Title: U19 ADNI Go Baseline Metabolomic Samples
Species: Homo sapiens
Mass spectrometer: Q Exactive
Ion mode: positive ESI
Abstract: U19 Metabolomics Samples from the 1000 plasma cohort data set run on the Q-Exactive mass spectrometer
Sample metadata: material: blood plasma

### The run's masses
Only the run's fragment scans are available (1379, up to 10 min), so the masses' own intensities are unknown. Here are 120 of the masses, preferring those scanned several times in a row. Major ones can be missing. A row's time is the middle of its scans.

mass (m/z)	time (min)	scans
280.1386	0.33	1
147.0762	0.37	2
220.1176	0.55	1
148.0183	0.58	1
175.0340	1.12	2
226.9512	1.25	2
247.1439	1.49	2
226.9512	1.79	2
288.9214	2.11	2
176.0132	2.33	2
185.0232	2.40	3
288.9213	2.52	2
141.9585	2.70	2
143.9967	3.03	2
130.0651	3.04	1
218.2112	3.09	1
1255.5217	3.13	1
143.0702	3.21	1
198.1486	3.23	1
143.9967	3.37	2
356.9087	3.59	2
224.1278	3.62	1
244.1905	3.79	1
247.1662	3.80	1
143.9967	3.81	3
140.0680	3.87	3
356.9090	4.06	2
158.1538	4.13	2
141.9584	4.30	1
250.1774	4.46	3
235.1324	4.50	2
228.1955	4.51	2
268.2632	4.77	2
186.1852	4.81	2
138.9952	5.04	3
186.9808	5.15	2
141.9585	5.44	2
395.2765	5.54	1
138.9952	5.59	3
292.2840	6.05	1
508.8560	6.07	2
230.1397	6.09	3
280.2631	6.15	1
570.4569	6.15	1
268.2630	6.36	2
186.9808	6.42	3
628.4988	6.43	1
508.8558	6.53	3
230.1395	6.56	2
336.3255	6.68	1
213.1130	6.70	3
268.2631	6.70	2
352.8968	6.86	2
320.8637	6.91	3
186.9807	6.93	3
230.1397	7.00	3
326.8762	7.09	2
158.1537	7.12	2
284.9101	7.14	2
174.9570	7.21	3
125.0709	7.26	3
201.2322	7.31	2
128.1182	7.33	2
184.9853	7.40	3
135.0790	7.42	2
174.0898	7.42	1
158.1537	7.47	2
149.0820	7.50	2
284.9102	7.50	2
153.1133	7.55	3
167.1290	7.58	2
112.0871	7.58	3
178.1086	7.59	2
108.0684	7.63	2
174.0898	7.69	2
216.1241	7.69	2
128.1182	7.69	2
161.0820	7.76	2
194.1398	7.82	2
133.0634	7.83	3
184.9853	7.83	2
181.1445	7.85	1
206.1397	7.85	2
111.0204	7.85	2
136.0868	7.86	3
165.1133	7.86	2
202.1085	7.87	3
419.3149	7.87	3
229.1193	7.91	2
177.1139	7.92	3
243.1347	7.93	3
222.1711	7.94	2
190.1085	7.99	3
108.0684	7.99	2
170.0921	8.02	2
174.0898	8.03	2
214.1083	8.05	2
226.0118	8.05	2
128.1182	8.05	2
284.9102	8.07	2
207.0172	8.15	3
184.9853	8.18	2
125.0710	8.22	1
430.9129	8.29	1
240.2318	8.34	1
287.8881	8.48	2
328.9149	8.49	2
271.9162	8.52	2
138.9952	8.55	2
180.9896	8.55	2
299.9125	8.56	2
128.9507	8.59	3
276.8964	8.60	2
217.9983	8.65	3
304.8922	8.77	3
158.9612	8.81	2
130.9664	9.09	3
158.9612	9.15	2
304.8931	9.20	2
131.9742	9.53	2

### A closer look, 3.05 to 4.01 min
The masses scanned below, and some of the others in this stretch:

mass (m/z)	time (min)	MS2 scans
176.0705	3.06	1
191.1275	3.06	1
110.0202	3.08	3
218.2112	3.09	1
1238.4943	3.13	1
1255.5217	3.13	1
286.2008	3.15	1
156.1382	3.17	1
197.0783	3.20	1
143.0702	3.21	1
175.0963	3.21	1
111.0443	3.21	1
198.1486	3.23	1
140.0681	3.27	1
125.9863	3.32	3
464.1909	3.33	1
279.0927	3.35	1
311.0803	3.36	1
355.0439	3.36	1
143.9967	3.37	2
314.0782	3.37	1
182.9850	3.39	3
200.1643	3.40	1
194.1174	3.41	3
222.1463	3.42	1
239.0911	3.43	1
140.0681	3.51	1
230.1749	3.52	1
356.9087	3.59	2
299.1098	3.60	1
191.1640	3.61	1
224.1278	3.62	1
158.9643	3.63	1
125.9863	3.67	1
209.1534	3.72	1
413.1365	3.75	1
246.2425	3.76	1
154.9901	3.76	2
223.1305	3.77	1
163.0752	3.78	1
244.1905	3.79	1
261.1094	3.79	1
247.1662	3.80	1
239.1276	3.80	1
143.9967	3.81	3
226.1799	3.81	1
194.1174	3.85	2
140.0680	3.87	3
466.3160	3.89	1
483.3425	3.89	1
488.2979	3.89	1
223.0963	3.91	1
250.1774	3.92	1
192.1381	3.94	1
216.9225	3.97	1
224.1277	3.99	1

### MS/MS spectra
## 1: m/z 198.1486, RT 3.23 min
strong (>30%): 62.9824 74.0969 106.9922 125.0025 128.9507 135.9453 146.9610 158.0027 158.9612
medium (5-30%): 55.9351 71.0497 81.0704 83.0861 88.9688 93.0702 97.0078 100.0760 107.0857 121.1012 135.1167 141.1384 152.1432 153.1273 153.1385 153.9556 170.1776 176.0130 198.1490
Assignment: Tentative composition C11H20NO2+. This scan alone may not settle the call. Much of the strong signal is not assigned to this ion.

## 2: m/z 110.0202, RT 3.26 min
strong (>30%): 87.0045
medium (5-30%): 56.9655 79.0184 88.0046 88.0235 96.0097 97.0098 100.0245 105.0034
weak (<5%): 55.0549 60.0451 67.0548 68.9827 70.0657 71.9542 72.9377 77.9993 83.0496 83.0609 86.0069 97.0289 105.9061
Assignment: Reads as inorganic or metal-containing ion.

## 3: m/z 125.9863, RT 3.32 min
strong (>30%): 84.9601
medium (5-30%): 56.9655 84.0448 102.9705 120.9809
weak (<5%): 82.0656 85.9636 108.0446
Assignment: Reads as calcium adduct ion (CaC3H4NO2+).

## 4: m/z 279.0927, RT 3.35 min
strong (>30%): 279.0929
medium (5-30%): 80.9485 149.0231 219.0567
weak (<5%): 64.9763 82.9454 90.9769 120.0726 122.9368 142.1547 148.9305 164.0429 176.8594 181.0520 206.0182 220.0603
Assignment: Composition C18H16OP+; not identified further. This scan alone may not settle the call.

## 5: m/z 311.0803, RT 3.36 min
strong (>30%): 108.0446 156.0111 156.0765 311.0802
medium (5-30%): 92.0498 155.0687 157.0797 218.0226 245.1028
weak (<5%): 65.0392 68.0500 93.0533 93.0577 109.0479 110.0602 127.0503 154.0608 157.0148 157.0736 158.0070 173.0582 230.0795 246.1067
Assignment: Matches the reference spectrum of Sulfadimethoxine. Formula C12H14N4O4S, ion [M+H]+, structure COc1cc(NS(=O)(=O)c2ccc(N)cc2)nc(OC)n1. Ambiguous: Sulfadoxine (COc1ncnc(NS(=O)(=O)c2ccc(N)cc2)c1OC) fits too.
Peaks:
311.0802 precursor
245.1028 C12H13N4O2+
218.0226 C6H8N3O4S+
156.0765 C6H10N3O2+
156.0111 C6H6NO2S+
154.0608 C6H8N3O2+
127.0503 C5H7N2O2+
110.0602 C6H8NO+
108.0446 C6H6NO+
92.0498 C6H6N+
65.0392 C5H5+

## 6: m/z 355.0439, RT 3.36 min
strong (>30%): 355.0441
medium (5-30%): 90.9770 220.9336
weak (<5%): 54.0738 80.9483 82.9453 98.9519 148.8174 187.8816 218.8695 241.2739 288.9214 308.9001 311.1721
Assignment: Appears at about the same time as scan 5, and the two masses fit one molecule, C12H14N4O4S, as [M+H]+ there and [M+2Na-H]+ here. Without that clue: Reads as inorganic or metal-containing ion.

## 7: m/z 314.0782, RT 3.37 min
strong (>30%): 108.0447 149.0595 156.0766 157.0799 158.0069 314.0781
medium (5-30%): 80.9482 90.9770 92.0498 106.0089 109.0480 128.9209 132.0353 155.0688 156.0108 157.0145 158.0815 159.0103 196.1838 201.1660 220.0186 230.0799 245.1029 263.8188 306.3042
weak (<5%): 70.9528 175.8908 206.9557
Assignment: Small ions: 156.0766 C6H10N3O2+, 108.0447 C6H6NO+, 92.0498 C6H6N+.

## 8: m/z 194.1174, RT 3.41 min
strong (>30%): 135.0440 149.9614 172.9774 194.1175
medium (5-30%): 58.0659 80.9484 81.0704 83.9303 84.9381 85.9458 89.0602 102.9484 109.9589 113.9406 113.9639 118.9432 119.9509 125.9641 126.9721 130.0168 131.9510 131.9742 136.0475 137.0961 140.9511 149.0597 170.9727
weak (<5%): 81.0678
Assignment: Composition C11H16NO2+; not identified further. This scan alone may not settle the call.

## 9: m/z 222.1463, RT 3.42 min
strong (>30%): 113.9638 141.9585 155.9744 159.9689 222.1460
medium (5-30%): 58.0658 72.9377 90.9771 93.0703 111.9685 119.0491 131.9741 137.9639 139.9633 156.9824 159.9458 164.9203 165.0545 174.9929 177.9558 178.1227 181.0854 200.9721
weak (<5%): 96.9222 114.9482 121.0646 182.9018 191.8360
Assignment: Composition C11H21NNaO2+; not identified further. This ion alone may not settle the call. Much of the strong signal is not assigned to this ion.

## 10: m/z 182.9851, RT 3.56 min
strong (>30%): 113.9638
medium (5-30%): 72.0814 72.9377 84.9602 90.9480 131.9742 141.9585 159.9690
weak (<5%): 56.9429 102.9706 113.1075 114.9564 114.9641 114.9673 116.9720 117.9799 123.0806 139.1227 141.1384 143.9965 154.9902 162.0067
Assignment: Reads as inorganic or metal-containing ion.

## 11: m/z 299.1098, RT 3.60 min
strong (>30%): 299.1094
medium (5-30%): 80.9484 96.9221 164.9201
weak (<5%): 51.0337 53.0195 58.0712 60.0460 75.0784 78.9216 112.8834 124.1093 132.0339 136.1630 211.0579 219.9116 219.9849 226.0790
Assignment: Composition C12H20NaO7+; not identified further. This ion alone may not settle the call.

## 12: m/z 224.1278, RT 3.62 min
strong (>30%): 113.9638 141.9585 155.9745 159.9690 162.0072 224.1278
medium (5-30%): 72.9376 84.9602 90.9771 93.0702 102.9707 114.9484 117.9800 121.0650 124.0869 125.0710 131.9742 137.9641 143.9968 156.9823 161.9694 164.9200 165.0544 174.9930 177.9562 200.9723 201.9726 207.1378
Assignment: Tentative composition C12H18NO3+. This spectrum alone may not be enough to confirm it. Much of the strong signal is not assigned to this ion.

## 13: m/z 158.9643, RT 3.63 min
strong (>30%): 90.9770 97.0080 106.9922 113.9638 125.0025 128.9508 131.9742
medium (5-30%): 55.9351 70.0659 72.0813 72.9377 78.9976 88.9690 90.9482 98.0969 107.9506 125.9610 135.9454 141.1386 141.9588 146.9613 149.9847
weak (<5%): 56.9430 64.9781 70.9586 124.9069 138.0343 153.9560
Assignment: Reads as salt cluster ion. This scan alone may not settle the call.

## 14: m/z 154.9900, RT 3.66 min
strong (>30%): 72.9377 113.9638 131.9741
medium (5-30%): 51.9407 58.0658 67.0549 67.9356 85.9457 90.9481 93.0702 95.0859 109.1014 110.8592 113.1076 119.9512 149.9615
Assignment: Reads as iron adduct ion (FeC4H7N2O+).

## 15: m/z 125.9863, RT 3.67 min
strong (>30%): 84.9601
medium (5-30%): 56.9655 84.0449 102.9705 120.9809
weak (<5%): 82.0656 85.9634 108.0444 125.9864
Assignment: Reads as calcium adduct ion (CaC3H4NO2+).

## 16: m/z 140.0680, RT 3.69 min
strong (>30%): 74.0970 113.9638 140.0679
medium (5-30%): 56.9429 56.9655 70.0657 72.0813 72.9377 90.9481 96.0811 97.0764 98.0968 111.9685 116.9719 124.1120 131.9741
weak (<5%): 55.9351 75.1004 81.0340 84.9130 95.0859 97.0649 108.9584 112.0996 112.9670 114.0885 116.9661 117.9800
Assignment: Unassigned.

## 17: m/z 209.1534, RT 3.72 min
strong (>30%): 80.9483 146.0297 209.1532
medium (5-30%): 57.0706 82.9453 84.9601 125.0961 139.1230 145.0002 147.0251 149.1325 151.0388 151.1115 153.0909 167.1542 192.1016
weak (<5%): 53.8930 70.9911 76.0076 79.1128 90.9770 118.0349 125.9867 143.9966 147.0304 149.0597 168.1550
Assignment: Composition C13H21O2+; not identified further. This scan alone may not settle the call. Much of the strong signal is not assigned to this ion.

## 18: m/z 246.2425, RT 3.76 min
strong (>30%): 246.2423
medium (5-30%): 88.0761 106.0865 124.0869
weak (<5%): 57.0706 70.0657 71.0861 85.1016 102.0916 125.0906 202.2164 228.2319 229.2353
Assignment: Composition C14H32NO2+; not identified further. Class: Fatty Acyls.
Peaks:
246.2423 precursor
228.2319 C14H30NO+
202.2164 C12H28NO+
85.1016 C6H13+
71.0861 C5H11+
57.0706 C4H9+

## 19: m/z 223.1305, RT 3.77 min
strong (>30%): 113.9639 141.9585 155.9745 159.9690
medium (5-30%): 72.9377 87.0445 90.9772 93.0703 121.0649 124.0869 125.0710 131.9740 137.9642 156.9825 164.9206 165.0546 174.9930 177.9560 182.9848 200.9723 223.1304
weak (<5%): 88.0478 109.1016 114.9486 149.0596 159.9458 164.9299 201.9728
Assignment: Tentative composition C11H20NaO3+. This ion alone may not settle the call. Much of the strong signal is not assigned to this ion.

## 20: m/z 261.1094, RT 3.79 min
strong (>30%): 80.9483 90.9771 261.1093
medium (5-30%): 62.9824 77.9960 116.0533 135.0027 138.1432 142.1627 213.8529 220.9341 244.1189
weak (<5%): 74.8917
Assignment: Composition C13H18NaO4+; not identified further. This ion alone may not settle the call. Much of the strong signal is not assigned to this ion.

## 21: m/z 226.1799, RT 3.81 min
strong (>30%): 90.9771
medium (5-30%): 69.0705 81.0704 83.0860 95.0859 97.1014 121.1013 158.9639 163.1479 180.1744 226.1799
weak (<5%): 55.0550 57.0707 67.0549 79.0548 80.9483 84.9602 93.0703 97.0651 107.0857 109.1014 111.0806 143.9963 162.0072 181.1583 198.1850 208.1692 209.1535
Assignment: Tentative composition C13H24NO2+. Much of the strong signal is not assigned to this ion.

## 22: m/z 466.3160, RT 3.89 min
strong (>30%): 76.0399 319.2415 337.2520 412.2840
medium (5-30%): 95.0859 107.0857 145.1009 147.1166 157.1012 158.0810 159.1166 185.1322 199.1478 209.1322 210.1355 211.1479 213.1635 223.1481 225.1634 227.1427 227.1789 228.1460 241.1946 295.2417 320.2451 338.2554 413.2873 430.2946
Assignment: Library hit: glycocholic acid; C26H43NO6; [M+H]+; C12(C)CCC(O)CC1CC(O)C1C2CC(O)C2(C)C(C(C)CCC(O)=NCC(=O)O)CCC12. A positional isomer or stereoisomer could give the same spectrum.
Peaks:
430.2946 C26H40NO4+
412.2840 C26H38NO3+
337.2520 C24H33O+
319.2415 C24H31+
241.1946 C18H25+
227.1789 C17H23+
227.1427 C16H19O+
225.1634 C17H21+
223.1481 C17H19+
213.1635 C16H21+
211.1479 C16H19+
209.1322 C16H17+
199.1478 C15H19+
185.1322 C14H17+
159.1166 C12H15+
158.0810 C7H12NO3+
157.1012 C12H13+
147.1166 C11H15+
145.1009 C11H13+
107.0857 C8H11+
95.0859 C7H11+
76.0399 C2H6NO2+

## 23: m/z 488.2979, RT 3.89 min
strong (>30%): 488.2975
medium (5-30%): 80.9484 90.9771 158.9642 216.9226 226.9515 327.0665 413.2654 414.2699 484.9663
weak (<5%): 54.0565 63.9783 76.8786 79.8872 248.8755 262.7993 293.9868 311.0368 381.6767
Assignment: Appears at about the same time as scan 22, and together they fit one molecule, C26H43NO6, as [M+H]+ there and [M+Na]+ here. The ion is then C26H43NNaO6+.

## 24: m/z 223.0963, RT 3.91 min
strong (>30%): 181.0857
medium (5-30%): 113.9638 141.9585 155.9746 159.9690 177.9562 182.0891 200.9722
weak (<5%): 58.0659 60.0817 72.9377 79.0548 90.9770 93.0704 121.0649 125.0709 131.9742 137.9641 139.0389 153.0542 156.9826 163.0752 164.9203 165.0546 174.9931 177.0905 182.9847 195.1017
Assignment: C12H15O4+; most likely C12H14O4 as [M+H]+. No structure assigned.
Peaks:
181.0857 C10H13O3+
Possible structures (probability):
CMPF, CCCc1oc(CCC(=O)O)c(C(=O)O)c1C as [M+H-H2O]+ (10%)
(5-hydroxy-4-methoxy-2-prop-1-enylphenyl) acetate, CC=Cc1cc(OC)c(O)cc1OC(C)=O as [M+H]+ (5%)
6-hydroxy-7-methoxy-4,4-dimethyl-3H-chromen-2-one, COc1cc2c(cc1O)C(C)(C)CC(=O)O2 as [M+H]+ (3%)
5,7-dimethoxy-4-methyl-3,4-dihydrochromen-2-one, COc1cc(OC)c2c(c1)OC(=O)CC2C as [M+H]+ (3%)
not listed (79%)

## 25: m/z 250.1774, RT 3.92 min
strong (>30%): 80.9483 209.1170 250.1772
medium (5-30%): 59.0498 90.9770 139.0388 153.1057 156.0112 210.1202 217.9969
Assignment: Composition C13H25NNaO2+; not identified further. This ion alone may not settle the call. Much of the strong signal is not assigned to this ion.

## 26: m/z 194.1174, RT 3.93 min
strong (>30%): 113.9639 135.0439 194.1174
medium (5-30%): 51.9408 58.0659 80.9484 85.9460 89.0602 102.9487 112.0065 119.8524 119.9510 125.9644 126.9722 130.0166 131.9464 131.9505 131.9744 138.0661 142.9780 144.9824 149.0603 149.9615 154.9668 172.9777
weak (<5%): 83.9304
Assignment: Composition C11H16NO2+; not identified further. This scan alone may not settle the call.

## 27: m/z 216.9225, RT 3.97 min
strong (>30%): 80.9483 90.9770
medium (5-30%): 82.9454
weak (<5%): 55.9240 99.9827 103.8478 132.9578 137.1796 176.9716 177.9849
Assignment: Reads as salt cluster ion (C2O2ClF3Na3+).

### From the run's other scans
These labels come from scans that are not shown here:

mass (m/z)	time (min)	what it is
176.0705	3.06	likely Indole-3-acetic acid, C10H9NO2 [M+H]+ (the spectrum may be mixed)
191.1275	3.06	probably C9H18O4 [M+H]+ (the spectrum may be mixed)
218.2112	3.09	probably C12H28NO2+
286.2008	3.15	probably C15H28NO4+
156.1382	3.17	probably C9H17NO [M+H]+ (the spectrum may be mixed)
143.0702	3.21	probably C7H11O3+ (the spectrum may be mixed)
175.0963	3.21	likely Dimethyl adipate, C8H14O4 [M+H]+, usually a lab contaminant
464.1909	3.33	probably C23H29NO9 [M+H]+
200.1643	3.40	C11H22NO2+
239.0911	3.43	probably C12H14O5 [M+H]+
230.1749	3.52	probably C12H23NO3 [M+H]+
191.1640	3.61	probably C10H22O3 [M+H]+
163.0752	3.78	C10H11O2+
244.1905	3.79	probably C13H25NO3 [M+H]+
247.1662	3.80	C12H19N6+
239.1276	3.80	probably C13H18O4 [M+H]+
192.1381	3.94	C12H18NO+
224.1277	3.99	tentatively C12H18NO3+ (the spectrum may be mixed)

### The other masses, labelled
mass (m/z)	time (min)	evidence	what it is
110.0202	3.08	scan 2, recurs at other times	probably an inorganic or metal-containing ion (perhaps background, or a peak's tail)
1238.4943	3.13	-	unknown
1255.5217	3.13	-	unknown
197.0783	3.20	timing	probably [M+Na]+ of the molecule that gives 175.0963 (likely Dimethyl adipate), usually a lab contaminant
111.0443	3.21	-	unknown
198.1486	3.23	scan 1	tentatively C11H20NO2+ (the spectrum may be mixed)
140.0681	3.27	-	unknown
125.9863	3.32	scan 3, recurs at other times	probably a calcium adduct ion (perhaps background, or a peak's tail)
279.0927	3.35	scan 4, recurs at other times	probably C18H16OP+ (perhaps background, or a peak's tail)
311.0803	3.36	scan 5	putatively Sulfadimethoxine or an isomer, C12H14N4O4S [M+H]+, often an added standard
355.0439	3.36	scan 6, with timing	probably [M+2Na-H]+ of the molecule that gives 311.0803 (putatively Sulfadimethoxine or an isomer), often an added standard
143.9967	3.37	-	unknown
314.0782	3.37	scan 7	unknown
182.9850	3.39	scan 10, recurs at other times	probably an inorganic or metal-containing ion (perhaps background, or a peak's tail)
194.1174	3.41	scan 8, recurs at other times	probably C11H16NO2+ (perhaps background, or a peak's tail)
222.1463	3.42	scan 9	probably C11H21NNaO2+ (the spectrum may be mixed)
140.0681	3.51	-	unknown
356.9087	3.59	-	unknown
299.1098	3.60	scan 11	probably C12H20NaO7+
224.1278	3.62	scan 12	tentatively C12H18NO3+ (the spectrum may be mixed)
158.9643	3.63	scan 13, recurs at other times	probably a salt cluster ion (perhaps background, or a peak's tail)
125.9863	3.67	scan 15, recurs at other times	probably a calcium adduct ion (perhaps background, or a peak's tail)
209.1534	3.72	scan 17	probably C13H21O2+ (the spectrum may be mixed)
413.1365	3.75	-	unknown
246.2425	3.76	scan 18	C14H32NO2+
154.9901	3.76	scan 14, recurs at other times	probably an iron adduct ion (perhaps background, or a peak's tail)
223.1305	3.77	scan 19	tentatively C11H20NaO3+ (the spectrum may be mixed)
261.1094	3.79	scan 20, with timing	probably [M+Na]+ of the molecule that gives 239.1276 (C13H18O4)
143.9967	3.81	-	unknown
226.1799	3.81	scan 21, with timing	probably [M+H-H2O]+ of the molecule that gives 244.1905 (C13H25NO3)
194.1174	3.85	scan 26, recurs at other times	probably C11H16NO2+ (perhaps background, or a peak's tail)
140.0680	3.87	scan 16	unknown
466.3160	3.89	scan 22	putatively glycocholic acid, C26H43NO6 [M+H]+
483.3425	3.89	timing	probably [M+NH4]+ of the molecule that gives 466.3160 (putatively glycocholic acid)
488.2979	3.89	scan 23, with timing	probably [M+Na]+ of the molecule that gives 466.3160 (putatively glycocholic acid)
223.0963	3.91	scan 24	probably C12H14O4 [M+H]+
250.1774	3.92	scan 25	probably C13H25NNaO2+ (the spectrum may be mixed)
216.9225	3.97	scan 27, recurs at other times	probably a salt cluster ion (perhaps background, or a peak's tail)

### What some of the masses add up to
- At 3.21 min, 2 masses probably come from one molecule, likely Dimethyl adipate (C8H14O4), usually a lab contaminant: 175.0963 [M+H]+ and 197.0783 [M+Na]+.
- At 3.36 min, 2 masses probably come from one molecule, putatively Sulfadimethoxine or an isomer (C12H14N4O4S), often an added standard: 311.0803 [M+H]+ and 355.0439 [M+2Na-H]+.
- At 3.79 min, 2 masses probably come from one molecule, C13H25NO3: 244.1905 [M+H]+ and 226.1799 [M+H-H2O]+.
- At 3.80 min, 2 masses probably come from one molecule, C13H18O4: 239.1276 [M+H]+ and 261.1094 [M+Na]+.
- At 3.89 min, 3 masses probably come from one molecule, putatively glycocholic acid (C26H43NO6): 466.3160 [M+H]+, 488.2979 [M+Na]+ and 483.3425 [M+NH4]+.